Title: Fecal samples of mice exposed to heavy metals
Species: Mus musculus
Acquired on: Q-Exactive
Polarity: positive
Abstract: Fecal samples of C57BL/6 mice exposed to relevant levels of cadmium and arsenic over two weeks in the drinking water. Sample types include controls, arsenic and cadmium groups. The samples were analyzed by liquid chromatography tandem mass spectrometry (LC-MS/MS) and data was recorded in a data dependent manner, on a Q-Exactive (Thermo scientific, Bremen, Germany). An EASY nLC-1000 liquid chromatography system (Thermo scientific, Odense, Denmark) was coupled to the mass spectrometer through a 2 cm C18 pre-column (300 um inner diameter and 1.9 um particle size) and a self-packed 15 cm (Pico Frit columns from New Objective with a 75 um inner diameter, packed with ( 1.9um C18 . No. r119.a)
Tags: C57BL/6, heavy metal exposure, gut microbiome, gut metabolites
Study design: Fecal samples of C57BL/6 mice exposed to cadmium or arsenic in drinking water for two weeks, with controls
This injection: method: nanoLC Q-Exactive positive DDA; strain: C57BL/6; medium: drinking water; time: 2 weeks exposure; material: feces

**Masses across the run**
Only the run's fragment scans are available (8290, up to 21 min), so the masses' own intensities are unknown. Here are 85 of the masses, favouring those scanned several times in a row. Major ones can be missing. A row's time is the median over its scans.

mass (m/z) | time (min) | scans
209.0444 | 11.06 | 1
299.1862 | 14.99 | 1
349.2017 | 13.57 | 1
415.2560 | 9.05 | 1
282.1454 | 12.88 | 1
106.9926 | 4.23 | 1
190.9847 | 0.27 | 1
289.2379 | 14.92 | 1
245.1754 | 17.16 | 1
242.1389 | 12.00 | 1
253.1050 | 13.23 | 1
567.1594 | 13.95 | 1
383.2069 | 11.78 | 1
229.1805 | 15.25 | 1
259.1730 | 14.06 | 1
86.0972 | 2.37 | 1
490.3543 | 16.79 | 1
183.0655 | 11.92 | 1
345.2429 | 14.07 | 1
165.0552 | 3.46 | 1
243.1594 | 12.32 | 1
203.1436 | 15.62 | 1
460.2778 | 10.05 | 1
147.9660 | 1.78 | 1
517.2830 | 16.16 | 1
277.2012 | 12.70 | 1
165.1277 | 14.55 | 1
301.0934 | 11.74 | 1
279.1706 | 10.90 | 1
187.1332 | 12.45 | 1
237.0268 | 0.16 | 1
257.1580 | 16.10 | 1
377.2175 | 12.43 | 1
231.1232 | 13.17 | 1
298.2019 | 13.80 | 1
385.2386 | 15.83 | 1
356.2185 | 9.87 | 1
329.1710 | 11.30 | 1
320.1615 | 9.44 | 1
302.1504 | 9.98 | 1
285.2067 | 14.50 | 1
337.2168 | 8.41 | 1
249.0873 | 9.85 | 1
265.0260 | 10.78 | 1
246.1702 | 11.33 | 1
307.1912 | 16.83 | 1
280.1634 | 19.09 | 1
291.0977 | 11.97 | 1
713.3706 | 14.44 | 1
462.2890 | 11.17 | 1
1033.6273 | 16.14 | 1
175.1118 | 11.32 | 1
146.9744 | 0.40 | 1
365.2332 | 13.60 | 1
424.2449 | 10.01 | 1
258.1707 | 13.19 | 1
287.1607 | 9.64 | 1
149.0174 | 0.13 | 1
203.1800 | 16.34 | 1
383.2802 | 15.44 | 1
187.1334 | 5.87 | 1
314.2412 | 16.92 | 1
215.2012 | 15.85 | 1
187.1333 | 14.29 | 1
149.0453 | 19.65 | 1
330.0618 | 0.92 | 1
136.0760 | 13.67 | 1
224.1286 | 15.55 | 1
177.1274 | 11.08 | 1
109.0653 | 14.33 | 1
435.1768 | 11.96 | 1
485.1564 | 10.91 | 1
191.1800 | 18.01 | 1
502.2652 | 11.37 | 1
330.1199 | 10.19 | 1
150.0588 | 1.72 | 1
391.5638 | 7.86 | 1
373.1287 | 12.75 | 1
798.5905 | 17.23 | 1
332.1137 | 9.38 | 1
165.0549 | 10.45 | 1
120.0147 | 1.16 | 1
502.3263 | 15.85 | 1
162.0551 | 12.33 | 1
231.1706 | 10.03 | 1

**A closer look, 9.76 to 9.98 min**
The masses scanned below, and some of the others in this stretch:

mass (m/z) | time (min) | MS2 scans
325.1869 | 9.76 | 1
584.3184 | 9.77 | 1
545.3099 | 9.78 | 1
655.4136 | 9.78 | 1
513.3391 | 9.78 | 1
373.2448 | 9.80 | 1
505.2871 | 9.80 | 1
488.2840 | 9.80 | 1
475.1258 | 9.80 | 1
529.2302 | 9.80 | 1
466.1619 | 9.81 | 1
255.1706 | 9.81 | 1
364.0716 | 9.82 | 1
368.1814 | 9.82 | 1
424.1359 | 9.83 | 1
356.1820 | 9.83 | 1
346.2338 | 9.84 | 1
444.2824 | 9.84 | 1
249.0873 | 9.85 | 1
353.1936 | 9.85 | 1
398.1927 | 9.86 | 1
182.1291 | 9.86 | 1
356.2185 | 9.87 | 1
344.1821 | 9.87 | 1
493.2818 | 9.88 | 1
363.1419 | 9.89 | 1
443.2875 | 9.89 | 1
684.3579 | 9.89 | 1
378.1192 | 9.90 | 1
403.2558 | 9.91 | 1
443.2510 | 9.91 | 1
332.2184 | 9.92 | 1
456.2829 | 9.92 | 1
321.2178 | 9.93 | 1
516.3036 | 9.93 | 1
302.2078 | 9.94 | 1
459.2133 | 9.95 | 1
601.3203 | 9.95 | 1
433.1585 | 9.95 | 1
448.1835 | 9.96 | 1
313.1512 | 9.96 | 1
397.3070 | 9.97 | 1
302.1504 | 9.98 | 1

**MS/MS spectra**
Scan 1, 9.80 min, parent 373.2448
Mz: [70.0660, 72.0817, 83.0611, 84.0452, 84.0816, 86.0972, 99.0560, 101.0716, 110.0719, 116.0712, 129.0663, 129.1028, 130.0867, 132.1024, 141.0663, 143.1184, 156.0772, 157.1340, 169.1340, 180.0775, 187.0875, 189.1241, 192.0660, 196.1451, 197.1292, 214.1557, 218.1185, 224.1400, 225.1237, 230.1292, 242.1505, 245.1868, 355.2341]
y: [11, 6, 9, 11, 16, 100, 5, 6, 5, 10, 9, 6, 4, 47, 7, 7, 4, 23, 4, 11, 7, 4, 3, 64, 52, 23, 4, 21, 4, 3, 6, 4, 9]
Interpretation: C17H33N4O5+; most likely C17H32N4O5 as [M+H]+. No structure assigned.
Structure candidates for C17H32N4O5 [M+H]+, most likely first: Gln-Ile-Leu, CCC(C)C(NC(=O)C(N)CCC(N)=O)C(=O)NC(CC(C)C)C(=O)O 8%; Gln-Leu-Ile, CCC(C)C(NC(=O)C(CC(C)C)NC(=O)C(N)CCC(N)=O)C(=O)O 5%; Gln-Leu-Leu, CC(C)CC(NC(=O)C(CC(C)C)NC(=O)C(N)CCC(N)=O)C(=O)O 5%; not listed 82%
Peak assignments: 70.0660 C4H8N+; 72.0817 C4H10N+; 83.0611 C4H7N2+; 84.0452 C4H6NO+; 84.0816 C5H10N+; 86.0972 C5H12N+; 99.0560 C4H7N2O+; 101.0716 C4H9N2O+; 110.0719 C5H8N3+; 116.0712 C5H10NO2+; 129.0663 C5H9N2O2+; 129.1028 C6H13N2O+; 132.1024 C6H14NO2+; 141.0663 C6H9N2O2+; 143.1184 C7H15N2O+; 156.0772 C6H10N3O2+; 157.1340 C8H17N2O+; 180.0775 C8H10N3O2+; 187.0875 C11H11N2O+; 196.1451 C10H18N3O+ (C7H15NO4 lost); 197.1292 C10H17N2O2+ (C7H16N2O3 lost); 214.1557 C10H20N3O2+ (C7H13NO3 lost); 224.1400 C11H18N3O2+ (C6H15NO3 lost); 225.1237 C11H17N2O3+ (C6H16N2O2 lost); 242.1505 C11H20N3O3+ (C6H13NO2 lost)

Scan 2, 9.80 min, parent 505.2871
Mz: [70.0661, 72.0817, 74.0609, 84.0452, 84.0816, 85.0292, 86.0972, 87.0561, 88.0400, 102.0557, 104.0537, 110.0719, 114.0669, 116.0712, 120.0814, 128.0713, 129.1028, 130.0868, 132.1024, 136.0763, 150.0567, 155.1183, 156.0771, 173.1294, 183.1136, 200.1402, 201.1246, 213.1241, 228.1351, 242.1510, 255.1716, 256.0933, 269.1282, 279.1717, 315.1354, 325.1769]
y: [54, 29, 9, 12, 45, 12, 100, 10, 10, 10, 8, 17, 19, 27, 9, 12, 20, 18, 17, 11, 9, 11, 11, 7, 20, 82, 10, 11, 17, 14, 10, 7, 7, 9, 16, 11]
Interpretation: Fragments with one fitting formula: 156.0771 C6H10N3O2+, 120.0814 C8H10N+, 116.0712 C5H10NO2+, 114.0669 C4H8N3O+, 110.0719 C5H8N3+, 102.0557 C4H8NO2+, 88.0400 C3H6NO2+, 87.0561 C3H7N2O+, 86.0972 C5H12N+, 85.0292 C4H5O2+, 84.0816 C5H10N+, 84.0452 C4H6NO+, 74.0609 C3H8NO+, 72.0817 C4H10N+, 70.0661 C4H8N+. Commonly read as 110.0719 (histidine immonium), 86.0972 (leucine or isoleucine immonium), 84.0816 (lysine or pipecolate immonium), though other structures fit. Formula: undetermined. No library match.

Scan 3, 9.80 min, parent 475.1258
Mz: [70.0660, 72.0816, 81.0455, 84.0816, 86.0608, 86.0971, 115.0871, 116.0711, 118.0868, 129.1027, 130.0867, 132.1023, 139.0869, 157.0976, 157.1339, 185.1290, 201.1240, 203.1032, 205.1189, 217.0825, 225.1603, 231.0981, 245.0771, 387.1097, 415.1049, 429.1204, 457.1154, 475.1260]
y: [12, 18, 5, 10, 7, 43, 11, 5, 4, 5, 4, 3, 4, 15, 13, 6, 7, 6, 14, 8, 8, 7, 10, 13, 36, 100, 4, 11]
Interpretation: Precursor loses CH2O2 to 429.1204, C2H4O2 to 415.1049. Fragments with one fitting formula: 116.0711 C5H10NO2+, 115.0871 C5H11N2O+, 86.0971 C5H12N+, 86.0608 C4H8NO+, 84.0816 C5H10N+, 72.0816 C4H10N+, 70.0660 C4H8N+. Commonly read as 86.0971 (leucine or isoleucine immonium), though other structures fit. Formula candidates: C24H19N4O7+ 0.32; C16H23N6O9S+ 0.11. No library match.

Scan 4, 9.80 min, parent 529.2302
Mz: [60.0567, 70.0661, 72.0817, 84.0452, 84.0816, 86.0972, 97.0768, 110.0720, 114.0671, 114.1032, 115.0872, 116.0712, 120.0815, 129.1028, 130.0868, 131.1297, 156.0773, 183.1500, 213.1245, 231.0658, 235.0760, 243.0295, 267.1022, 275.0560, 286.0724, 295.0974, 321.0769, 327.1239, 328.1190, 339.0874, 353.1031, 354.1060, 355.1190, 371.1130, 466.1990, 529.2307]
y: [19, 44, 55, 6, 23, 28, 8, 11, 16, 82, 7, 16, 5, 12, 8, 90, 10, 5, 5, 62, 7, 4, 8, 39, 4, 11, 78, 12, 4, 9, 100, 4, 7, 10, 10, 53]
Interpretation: Tentative composition C26H33N4O8+.
Peak assignments: 70.0661 C4H8N+; 72.0817 C4H10N+; 84.0452 C4H6NO+; 84.0816 C5H10N+; 86.0972 C5H12N+; 97.0768 C5H9N2+; 110.0720 C5H8N3+; 114.0671 C4H8N3O+; 114.1032 C5H12N3+; 115.0872 C5H11N2O+; 116.0712 C5H10NO2+; 120.0815 C8H10N+; 129.1028 C6H13N2O+; 130.0868 C6H12NO2+; 131.1297 C5H15N4+; 156.0773 C6H10N3O2+; 183.1500 C10H19N2O+; 213.1245 C10H17N2O3+; 231.0658 C13H11O4+; 235.0760 C16H11O2+; 243.0295 C13H7O5+; 267.1022 C17H15O3+; 275.0560 C14H11O6+; 295.0974 C18H15O4+; 321.0769 C19H13O5+; 327.1239 C19H19O5+; 328.1190 C18H18NO5+; 339.0874 C19H15O6+ (C7H18N4O2 lost); 353.1031 C20H17O6+ (C6H16N4O2 lost); 355.1190 C20H19O6+ (C6H14N4O2 lost); 466.1990 C25H28N3O6+ (CH5NO2 lost); 529.2307 C26H33N4O8+ precursor

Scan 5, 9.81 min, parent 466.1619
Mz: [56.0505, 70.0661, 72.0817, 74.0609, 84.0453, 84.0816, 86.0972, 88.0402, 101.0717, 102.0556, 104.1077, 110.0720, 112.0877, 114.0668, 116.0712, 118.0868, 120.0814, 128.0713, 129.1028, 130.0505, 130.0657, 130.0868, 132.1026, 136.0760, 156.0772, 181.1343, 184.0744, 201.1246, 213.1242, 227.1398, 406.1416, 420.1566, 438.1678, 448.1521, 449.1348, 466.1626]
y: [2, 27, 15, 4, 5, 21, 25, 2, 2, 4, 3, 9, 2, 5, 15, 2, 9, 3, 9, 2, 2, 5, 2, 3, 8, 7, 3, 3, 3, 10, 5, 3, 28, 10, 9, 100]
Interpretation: Precursor loses H2O to 448.1521, CO to 438.1678, C2H4O2 to 406.1416. Formula candidates: C24H24N3O7+ 0.81; C16H28N5O9S+ 0.16. Top candidate: [M+H]+ of C24H23N3O7. If C24H24N3O7+: fragments: 449.1348 C24H21N2O7+, 448.1521 C24H22N3O6+, 438.1678 C23H24N3O6+, 420.1566 C23H22N3O5+, 406.1416 C22H20N3O5+, 213.1242 C10H17N2O3+, 181.1343 C10H17N2O+, 156.0772 C6H10N3O2+, 136.0760 C8H10NO+, 132.1026 C6H14NO2+, 130.0868 C6H12NO2+, 130.0657 C9H8N+, 130.0505 C5H8NO3+, 129.1028 C6H13N2O+, 128.0713 C6H10NO2+, 120.0814 C8H10N+, 118.0868 C5H12NO2+, 116.0712 C5H10NO2+, 114.0668 C4H8N3O+, 112.0877 C5H10N3+, 110.0720 C5H8N3+, 104.1077 C5H14NO+, 102.0556 C4H8NO2+, 101.0717 C4H9N2O+, 88.0402 C3H6NO2+, 86.0972 C5H12N+, 84.0816 C5H10N+, 84.0453 C4H6NO+, 74.0609 C3H8NO+, 72.0817 C4H10N+, 70.0661 C4H8N+, 56.0505 C3H6N+. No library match.

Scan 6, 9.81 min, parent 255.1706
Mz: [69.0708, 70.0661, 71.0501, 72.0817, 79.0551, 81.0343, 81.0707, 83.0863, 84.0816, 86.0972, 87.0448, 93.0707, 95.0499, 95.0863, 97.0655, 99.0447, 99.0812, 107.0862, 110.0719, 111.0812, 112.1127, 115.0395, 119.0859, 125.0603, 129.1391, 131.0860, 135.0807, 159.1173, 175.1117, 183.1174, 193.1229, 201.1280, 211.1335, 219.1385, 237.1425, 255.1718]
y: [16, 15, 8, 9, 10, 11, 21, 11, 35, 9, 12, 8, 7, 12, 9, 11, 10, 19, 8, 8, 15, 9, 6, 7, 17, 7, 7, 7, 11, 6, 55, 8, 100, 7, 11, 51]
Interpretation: Formula candidates: C13H23N2O3+ 0.72. If C13H23N2O3+: assigned ions: 211.1335 C12H19O3+, 193.1229 C12H17O2+, 159.1173 C12H15+, 135.0807 C9H11O+, 131.0860 C10H11+, 129.1391 C7H17N2+, 125.0603 C7H9O2+, 119.0859 C9H11+, 115.0395 C5H7O3+, 112.1127 C7H14N+, 111.0812 C7H11O+, 107.0862 C8H11+, 99.0812 C6H11O+, 99.0447 C5H7O2+, 97.0655 C6H9O+, 95.0863 C7H11+, 95.0499 C6H7O+, 93.0707 C7H9+, 87.0448 C4H7O2+, 86.0972 C5H12N+, 84.0816 C5H10N+, 83.0863 C6H11+, 81.0707 C6H9+, 81.0343 C5H5O+, 79.0551 C6H7+, 72.0817 C4H10N+, 71.0501 C4H7O+, 70.0661 C4H8N+, 69.0708 C5H9+. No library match.

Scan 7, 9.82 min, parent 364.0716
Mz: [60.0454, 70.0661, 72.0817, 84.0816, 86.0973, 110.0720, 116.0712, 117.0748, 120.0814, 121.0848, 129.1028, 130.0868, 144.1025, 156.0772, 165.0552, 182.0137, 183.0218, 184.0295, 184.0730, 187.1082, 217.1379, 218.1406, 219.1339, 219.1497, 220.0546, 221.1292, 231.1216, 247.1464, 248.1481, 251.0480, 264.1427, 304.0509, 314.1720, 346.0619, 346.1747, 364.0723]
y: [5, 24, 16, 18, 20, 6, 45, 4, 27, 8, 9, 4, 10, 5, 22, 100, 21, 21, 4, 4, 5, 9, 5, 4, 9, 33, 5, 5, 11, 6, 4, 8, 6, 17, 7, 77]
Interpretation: Precursor loses H2O to 346.0619. Fragments with one fitting formula: 120.0814 C8H10N+, 116.0712 C5H10NO2+, 110.0720 C5H8N3+, 86.0973 C5H12N+, 84.0816 C5H10N+, 72.0817 C4H10N+, 70.0661 C4H8N+. Commonly read as 120.0814 (phenylalanine immonium), 84.0816 (lysine or pipecolate immonium), 70.0661 (proline immonium), though other structures fit. Formula: undetermined. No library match.

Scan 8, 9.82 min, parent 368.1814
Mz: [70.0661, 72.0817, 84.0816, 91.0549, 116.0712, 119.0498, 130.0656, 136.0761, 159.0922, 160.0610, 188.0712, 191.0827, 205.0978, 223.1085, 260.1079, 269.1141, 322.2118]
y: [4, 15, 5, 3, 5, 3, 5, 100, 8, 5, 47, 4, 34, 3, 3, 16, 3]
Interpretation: C17H26N3O6+; most likely C17H25N3O6 as [M+H]+. No structure assigned.
Peak assignments: 70.0661 C4H8N+; 72.0817 C4H10N+; 84.0816 C5H10N+; 116.0712 C5H10NO2+; 130.0656 C9H8N+; 136.0761 C8H10NO+; 159.0922 C10H11N2+; 160.0610 C6H10NO4+; 188.0712 C11H10NO2+ (C6H16N2O4 lost); 191.0827 C10H11N2O2+ (C7H15NO4 lost); 205.0978 C11H13N2O2+ (C6H13NO4 lost); 269.1141 C12H17N2O5+ (C5H9NO lost)

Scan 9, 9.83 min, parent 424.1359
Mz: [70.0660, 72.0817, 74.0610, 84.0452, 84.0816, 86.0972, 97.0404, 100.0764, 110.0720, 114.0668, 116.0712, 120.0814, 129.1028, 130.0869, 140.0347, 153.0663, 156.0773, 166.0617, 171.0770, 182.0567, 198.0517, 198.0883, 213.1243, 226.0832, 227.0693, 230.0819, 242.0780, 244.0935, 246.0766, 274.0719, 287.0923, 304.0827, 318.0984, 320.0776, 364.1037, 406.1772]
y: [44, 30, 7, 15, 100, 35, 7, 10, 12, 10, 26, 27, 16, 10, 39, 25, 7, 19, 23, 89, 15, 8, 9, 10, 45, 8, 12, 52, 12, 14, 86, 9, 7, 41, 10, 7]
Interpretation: Formula candidates: C18H22N3O9+ 0.69. Top candidate: [M+H]+ of C18H21N3O9. If C18H22N3O9+: peaks explained: 364.1037 C17H18NO8+, 320.0776 C15H14NO7+, 318.0984 C16H16NO6+, 304.0827 C15H14NO6+, 287.0923 C16H15O5+, 274.0719 C14H12NO5+, 246.0766 C13H12NO4+, 244.0935 C9H14N3O5+, 242.0780 C9H12N3O5+, 230.0819 C13H12NO3+, 226.0832 C9H12N3O4+, 213.1243 C10H17N2O3+, 198.0883 C8H12N3O3+, 198.0517 C7H8N3O4+, 182.0567 C7H8N3O3+, 171.0770 C7H11N2O3+, 166.0617 C7H8N3O2+, 156.0773 C6H10N3O2+, 153.0663 C7H9N2O2+, 140.0347 C6H6NO3+, 130.0869 C6H12NO2+, 129.1028 C6H13N2O+, 120.0814 C8H10N+, 116.0712 C5H10NO2+, 114.0668 C4H8N3O+, 110.0720 C5H8N3+, 100.0764 C5H10NO+, 97.0404 C4H5N2O+, 86.0972 C5H12N+, 84.0816 C5H10N+, 84.0452 C4H6NO+, 74.0610 C3H8NO+, 72.0817 C4H10N+, 70.0660 C4H8N+. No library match.

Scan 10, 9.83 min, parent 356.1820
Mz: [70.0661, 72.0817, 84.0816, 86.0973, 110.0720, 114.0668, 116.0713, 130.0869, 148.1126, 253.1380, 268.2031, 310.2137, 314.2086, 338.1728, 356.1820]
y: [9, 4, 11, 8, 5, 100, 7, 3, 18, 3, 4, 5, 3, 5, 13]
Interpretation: Ion formula C16H26N3O6+; adduct and structure open. This scan alone may not settle the call.
Peak assignments: 70.0661 C4H8N+; 72.0817 C4H10N+; 84.0816 C5H10N+; 86.0973 C5H12N+; 110.0720 C5H8N3+; 114.0668 C4H8N3O+; 148.1126 C10H14N+; 268.2031 C14H26N3O2+ (C2O4 lost); 338.1728 C16H24N3O5+ (H2O lost); 356.1820 C16H26N3O6+ precursor

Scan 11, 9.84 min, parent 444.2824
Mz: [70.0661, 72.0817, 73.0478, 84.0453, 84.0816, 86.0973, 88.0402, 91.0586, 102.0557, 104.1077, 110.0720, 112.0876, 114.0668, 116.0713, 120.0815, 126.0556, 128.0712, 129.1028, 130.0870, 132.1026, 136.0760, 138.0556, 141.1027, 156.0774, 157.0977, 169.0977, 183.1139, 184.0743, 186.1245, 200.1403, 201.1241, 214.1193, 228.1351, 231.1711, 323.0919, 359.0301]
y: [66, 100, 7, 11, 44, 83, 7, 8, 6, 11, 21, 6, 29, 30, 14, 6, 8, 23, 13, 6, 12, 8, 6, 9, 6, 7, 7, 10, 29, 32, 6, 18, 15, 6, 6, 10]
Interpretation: Tentative composition C20H38N5O6+.
Peak assignments: 70.0661 C4H8N+; 72.0817 C4H10N+; 84.0453 C4H6NO+; 84.0816 C5H10N+; 86.0973 C5H12N+; 88.0402 C3H6NO2+; 102.0557 C4H8NO2+; 104.1077 C5H14NO+; 110.0720 C5H8N3+; 112.0876 C5H10N3+; 114.0668 C4H8N3O+; 116.0713 C5H10NO2+; 120.0815 C8H10N+; 126.0556 C6H8NO2+; 128.0712 C6H10NO2+; 129.1028 C6H13N2O+; 130.0870 C6H12NO2+; 132.1026 C6H14NO2+; 136.0760 C8H10NO+; 138.0556 C7H8NO2+; 141.1027 C7H13N2O+; 156.0774 C6H10N3O2+; 157.0977 C7H13N2O2+; 169.0977 C8H13N2O2+; 183.1139 C9H15N2O2+; 186.1245 C8H16N3O2+; 200.1403 C9H18N3O2+; 201.1241 C9H17N2O3+; 214.1193 C9H16N3O3+; 228.1351 C10H18N3O3+; 231.1711 C11H23N2O3+

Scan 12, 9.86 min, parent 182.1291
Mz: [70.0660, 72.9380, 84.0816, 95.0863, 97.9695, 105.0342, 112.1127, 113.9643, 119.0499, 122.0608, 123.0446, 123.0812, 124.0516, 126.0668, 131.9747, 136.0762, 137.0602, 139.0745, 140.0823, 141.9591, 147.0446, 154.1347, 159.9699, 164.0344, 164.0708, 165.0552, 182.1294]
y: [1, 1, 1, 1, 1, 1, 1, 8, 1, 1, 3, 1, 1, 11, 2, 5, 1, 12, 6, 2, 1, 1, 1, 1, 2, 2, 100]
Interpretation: C9H16N3O+; most likely C9H15N3O as [M+H]+. No structure assigned.
Peak assignments: 70.0660 C4H8N+ (C5H8N2O lost); 84.0816 C5H10N+ (C4H6N2O lost); 95.0863 C7H11+ (C2H5N3O lost); 112.1127 C7H14N+ (C2H2N2O lost); 122.0608 C7H8NO+ (C2H8N2 lost); 123.0812 C8H11O+ (CH5N3 lost); 124.0516 C5H6N3O+ (C4H10 lost); 126.0668 C5H8N3O+ (C4H8 lost); 136.0762 C8H10NO+ (CH6N2 lost); 139.0745 C6H9N3O+•; 140.0823 C6H10N3O+ (C3H6 lost); 154.1347 C8H16N3+ (CO lost); 182.1294 C9H16N3O+ precursor

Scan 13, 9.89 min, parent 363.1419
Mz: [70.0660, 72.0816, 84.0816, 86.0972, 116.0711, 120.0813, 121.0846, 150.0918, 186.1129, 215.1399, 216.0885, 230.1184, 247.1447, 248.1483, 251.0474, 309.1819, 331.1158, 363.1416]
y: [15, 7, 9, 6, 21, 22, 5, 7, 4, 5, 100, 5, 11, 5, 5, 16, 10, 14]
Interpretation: Precursor loses CH4O to 331.1158. Fragments with one fitting formula: 120.0813 C8H10N+, 116.0711 C5H10NO2+, 86.0972 C5H12N+, 84.0816 C5H10N+, 72.0816 C4H10N+, 70.0660 C4H8N+. Commonly read as 120.0813 (phenylalanine immonium), though other structures fit. Formula: undetermined. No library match.

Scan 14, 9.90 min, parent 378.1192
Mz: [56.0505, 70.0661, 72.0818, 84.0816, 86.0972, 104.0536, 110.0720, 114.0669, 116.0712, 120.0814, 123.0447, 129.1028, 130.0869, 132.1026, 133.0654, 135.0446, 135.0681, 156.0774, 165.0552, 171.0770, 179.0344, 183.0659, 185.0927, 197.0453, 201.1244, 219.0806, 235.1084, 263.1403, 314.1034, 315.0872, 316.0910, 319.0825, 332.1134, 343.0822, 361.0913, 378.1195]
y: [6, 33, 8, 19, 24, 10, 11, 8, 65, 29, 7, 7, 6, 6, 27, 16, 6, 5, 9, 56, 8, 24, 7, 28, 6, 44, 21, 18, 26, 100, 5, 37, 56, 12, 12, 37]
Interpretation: Precursor loses H2O + NH3 to 343.0822, CH2O2 + H2O to 314.1034. Fragments with one fitting formula: 171.0770 C7H11N2O3+, 156.0774 C6H10N3O2+, 120.0814 C8H10N+, 116.0712 C5H10NO2+, 114.0669 C4H8N3O+, 110.0720 C5H8N3+, 86.0972 C5H12N+, 84.0816 C5H10N+, 72.0818 C4H10N+, 70.0661 C4H8N+, 56.0505 C3H6N+. Commonly read as 120.0814 (phenylalanine immonium), 86.0972 (leucine or isoleucine immonium), 84.0816 (lysine or pipecolate immonium), though other structures fit. Formula: undetermined. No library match.

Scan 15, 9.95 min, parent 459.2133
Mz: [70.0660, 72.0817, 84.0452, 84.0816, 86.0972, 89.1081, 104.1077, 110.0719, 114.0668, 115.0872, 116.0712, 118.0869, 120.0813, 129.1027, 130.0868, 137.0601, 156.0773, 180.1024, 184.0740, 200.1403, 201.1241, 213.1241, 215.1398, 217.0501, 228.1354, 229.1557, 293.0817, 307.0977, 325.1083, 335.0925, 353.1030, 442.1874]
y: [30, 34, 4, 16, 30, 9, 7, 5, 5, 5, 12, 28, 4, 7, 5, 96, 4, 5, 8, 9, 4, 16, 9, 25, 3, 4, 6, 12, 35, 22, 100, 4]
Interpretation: Fragments with one fitting formula: 118.0869 C5H12NO2+, 116.0712 C5H10NO2+, 114.0668 C4H8N3O+, 110.0719 C5H8N3+, 104.1077 C5H14NO+, 89.1081 C4H13N2+, 86.0972 C5H12N+, 84.0816 C5H10N+, 72.0817 C4H10N+, 70.0660 C4H8N+. Commonly read as 84.0816 (lysine or pipecolate immonium), 70.0660 (proline immonium), though other structures fit. Formula: undetermined. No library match.

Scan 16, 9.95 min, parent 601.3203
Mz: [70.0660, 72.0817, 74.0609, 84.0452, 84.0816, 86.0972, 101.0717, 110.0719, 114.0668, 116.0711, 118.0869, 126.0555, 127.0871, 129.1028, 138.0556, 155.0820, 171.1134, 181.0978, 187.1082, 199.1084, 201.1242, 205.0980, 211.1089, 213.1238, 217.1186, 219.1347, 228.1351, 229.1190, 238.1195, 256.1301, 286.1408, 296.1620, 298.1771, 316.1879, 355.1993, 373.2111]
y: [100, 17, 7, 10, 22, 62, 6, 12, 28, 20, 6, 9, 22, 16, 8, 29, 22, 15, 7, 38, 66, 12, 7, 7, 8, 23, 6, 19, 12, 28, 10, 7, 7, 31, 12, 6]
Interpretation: [M+H]+ of C26H44N6O10; a weak lead is CCC(C)C(N)C(=O)NCC(=O)NC(CC(=O)O)C(=O)N1CCCC1C(=O)NC(C(=O)NC(C(=O)O)C(C)O)C(C)C or something close to it. Class: Polypeptides.
Peak assignments: 70.0660 C4H8N+; 72.0817 C4H10N+; 74.0609 C3H8NO+; 84.0452 C4H6NO+; 84.0816 C5H10N+; 86.0972 C5H12N+; 101.0717 C4H9N2O+; 110.0719 C5H8N3+; 114.0668 C4H8N3O+; 116.0711 C5H10NO2+; 118.0869 C5H12NO2+; 126.0555 C6H8NO2+; 127.0871 C6H11N2O+; 129.1028 C6H13N2O+; 138.0556 C7H8NO2+; 155.0820 C7H11N2O2+; 171.1134 C8H15N2O2+; 181.0978 C9H13N2O2+; 187.1082 C8H15N2O3+; 199.1084 C9H15N2O3+; 201.1242 C9H17N2O3+; 205.0980 C11H13N2O2+; 211.1089 C10H15N2O3+; 213.1238 C10H17N2O3+; 219.1347 C9H19N2O4+; 228.1351 C10H18N3O3+; 229.1190 C10H17N2O4+; 238.1195 C11H16N3O3+; 256.1301 C11H18N3O4+; 286.1408 C12H20N3O5+; 296.1620 C14H22N3O4+; 298.1771 C14H24N3O4+; 316.1879 C14H26N3O5+; 373.2111 C16H29N4O6+

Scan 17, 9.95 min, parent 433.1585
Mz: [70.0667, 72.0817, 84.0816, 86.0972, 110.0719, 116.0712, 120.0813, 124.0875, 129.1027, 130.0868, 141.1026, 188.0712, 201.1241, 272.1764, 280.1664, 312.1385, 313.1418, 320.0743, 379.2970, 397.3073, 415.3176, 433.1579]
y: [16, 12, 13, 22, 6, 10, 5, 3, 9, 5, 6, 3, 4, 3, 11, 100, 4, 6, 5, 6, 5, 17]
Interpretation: Fragments with one fitting formula: 120.0813 C8H10N+, 116.0712 C5H10NO2+, 110.0719 C5H8N3+, 86.0972 C5H12N+, 84.0816 C5H10N+, 72.0817 C4H10N+. Commonly read as 86.0972 (leucine or isoleucine immonium), though other structures fit. Formula: undetermined. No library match.

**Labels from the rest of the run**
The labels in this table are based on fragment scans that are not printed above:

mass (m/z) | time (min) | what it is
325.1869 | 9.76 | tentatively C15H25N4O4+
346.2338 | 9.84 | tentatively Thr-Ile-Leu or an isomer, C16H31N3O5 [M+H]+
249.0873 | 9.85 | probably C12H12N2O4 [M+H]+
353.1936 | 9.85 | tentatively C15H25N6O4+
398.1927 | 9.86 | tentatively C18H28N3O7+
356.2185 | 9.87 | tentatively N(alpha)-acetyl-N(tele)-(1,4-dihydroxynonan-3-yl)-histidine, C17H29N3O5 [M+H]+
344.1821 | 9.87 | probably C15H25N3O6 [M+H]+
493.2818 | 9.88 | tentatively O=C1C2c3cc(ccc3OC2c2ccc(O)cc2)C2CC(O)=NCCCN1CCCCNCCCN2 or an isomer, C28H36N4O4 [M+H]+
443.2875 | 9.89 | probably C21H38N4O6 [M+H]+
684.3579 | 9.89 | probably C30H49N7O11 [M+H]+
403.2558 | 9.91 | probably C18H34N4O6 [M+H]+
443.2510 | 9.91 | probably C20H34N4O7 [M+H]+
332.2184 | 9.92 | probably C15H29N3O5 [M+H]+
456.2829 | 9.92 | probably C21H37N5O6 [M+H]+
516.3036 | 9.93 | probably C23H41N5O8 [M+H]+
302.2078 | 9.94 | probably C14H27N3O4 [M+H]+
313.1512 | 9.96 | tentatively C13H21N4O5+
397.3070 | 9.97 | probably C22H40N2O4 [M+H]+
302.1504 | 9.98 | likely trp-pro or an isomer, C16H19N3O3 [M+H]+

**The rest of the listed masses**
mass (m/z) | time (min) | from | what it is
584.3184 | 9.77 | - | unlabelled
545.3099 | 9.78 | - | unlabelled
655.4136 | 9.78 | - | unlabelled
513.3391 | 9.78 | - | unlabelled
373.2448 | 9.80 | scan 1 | probably C17H32N4O5 [M+H]+
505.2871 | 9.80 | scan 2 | unlabelled
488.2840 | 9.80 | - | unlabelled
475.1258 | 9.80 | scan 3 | unlabelled
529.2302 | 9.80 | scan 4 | tentatively C26H33N4O8+
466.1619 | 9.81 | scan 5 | unlabelled
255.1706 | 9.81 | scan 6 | unlabelled
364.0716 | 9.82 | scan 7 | unlabelled
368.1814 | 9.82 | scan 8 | probably C17H25N3O6 [M+H]+
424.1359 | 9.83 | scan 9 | unlabelled
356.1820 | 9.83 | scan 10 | probably C16H26N3O6+
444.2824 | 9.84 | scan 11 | tentatively C20H38N5O6+
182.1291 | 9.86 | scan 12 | probably C9H15N3O [M+H]+
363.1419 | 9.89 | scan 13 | unlabelled
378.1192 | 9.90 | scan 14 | unlabelled
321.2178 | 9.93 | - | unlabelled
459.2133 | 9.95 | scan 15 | unlabelled
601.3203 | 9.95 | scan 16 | tentatively CCC(C)C(N)C(=O)NCC(=O)NC(CC(=O)O)C(=O)N1CCCC1C(=O)NC(C(=O)NC(C(=O)O)C(C)O)C(C)C or an isomer, C26H44N6O10 [M+H]+
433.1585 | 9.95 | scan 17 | unlabelled
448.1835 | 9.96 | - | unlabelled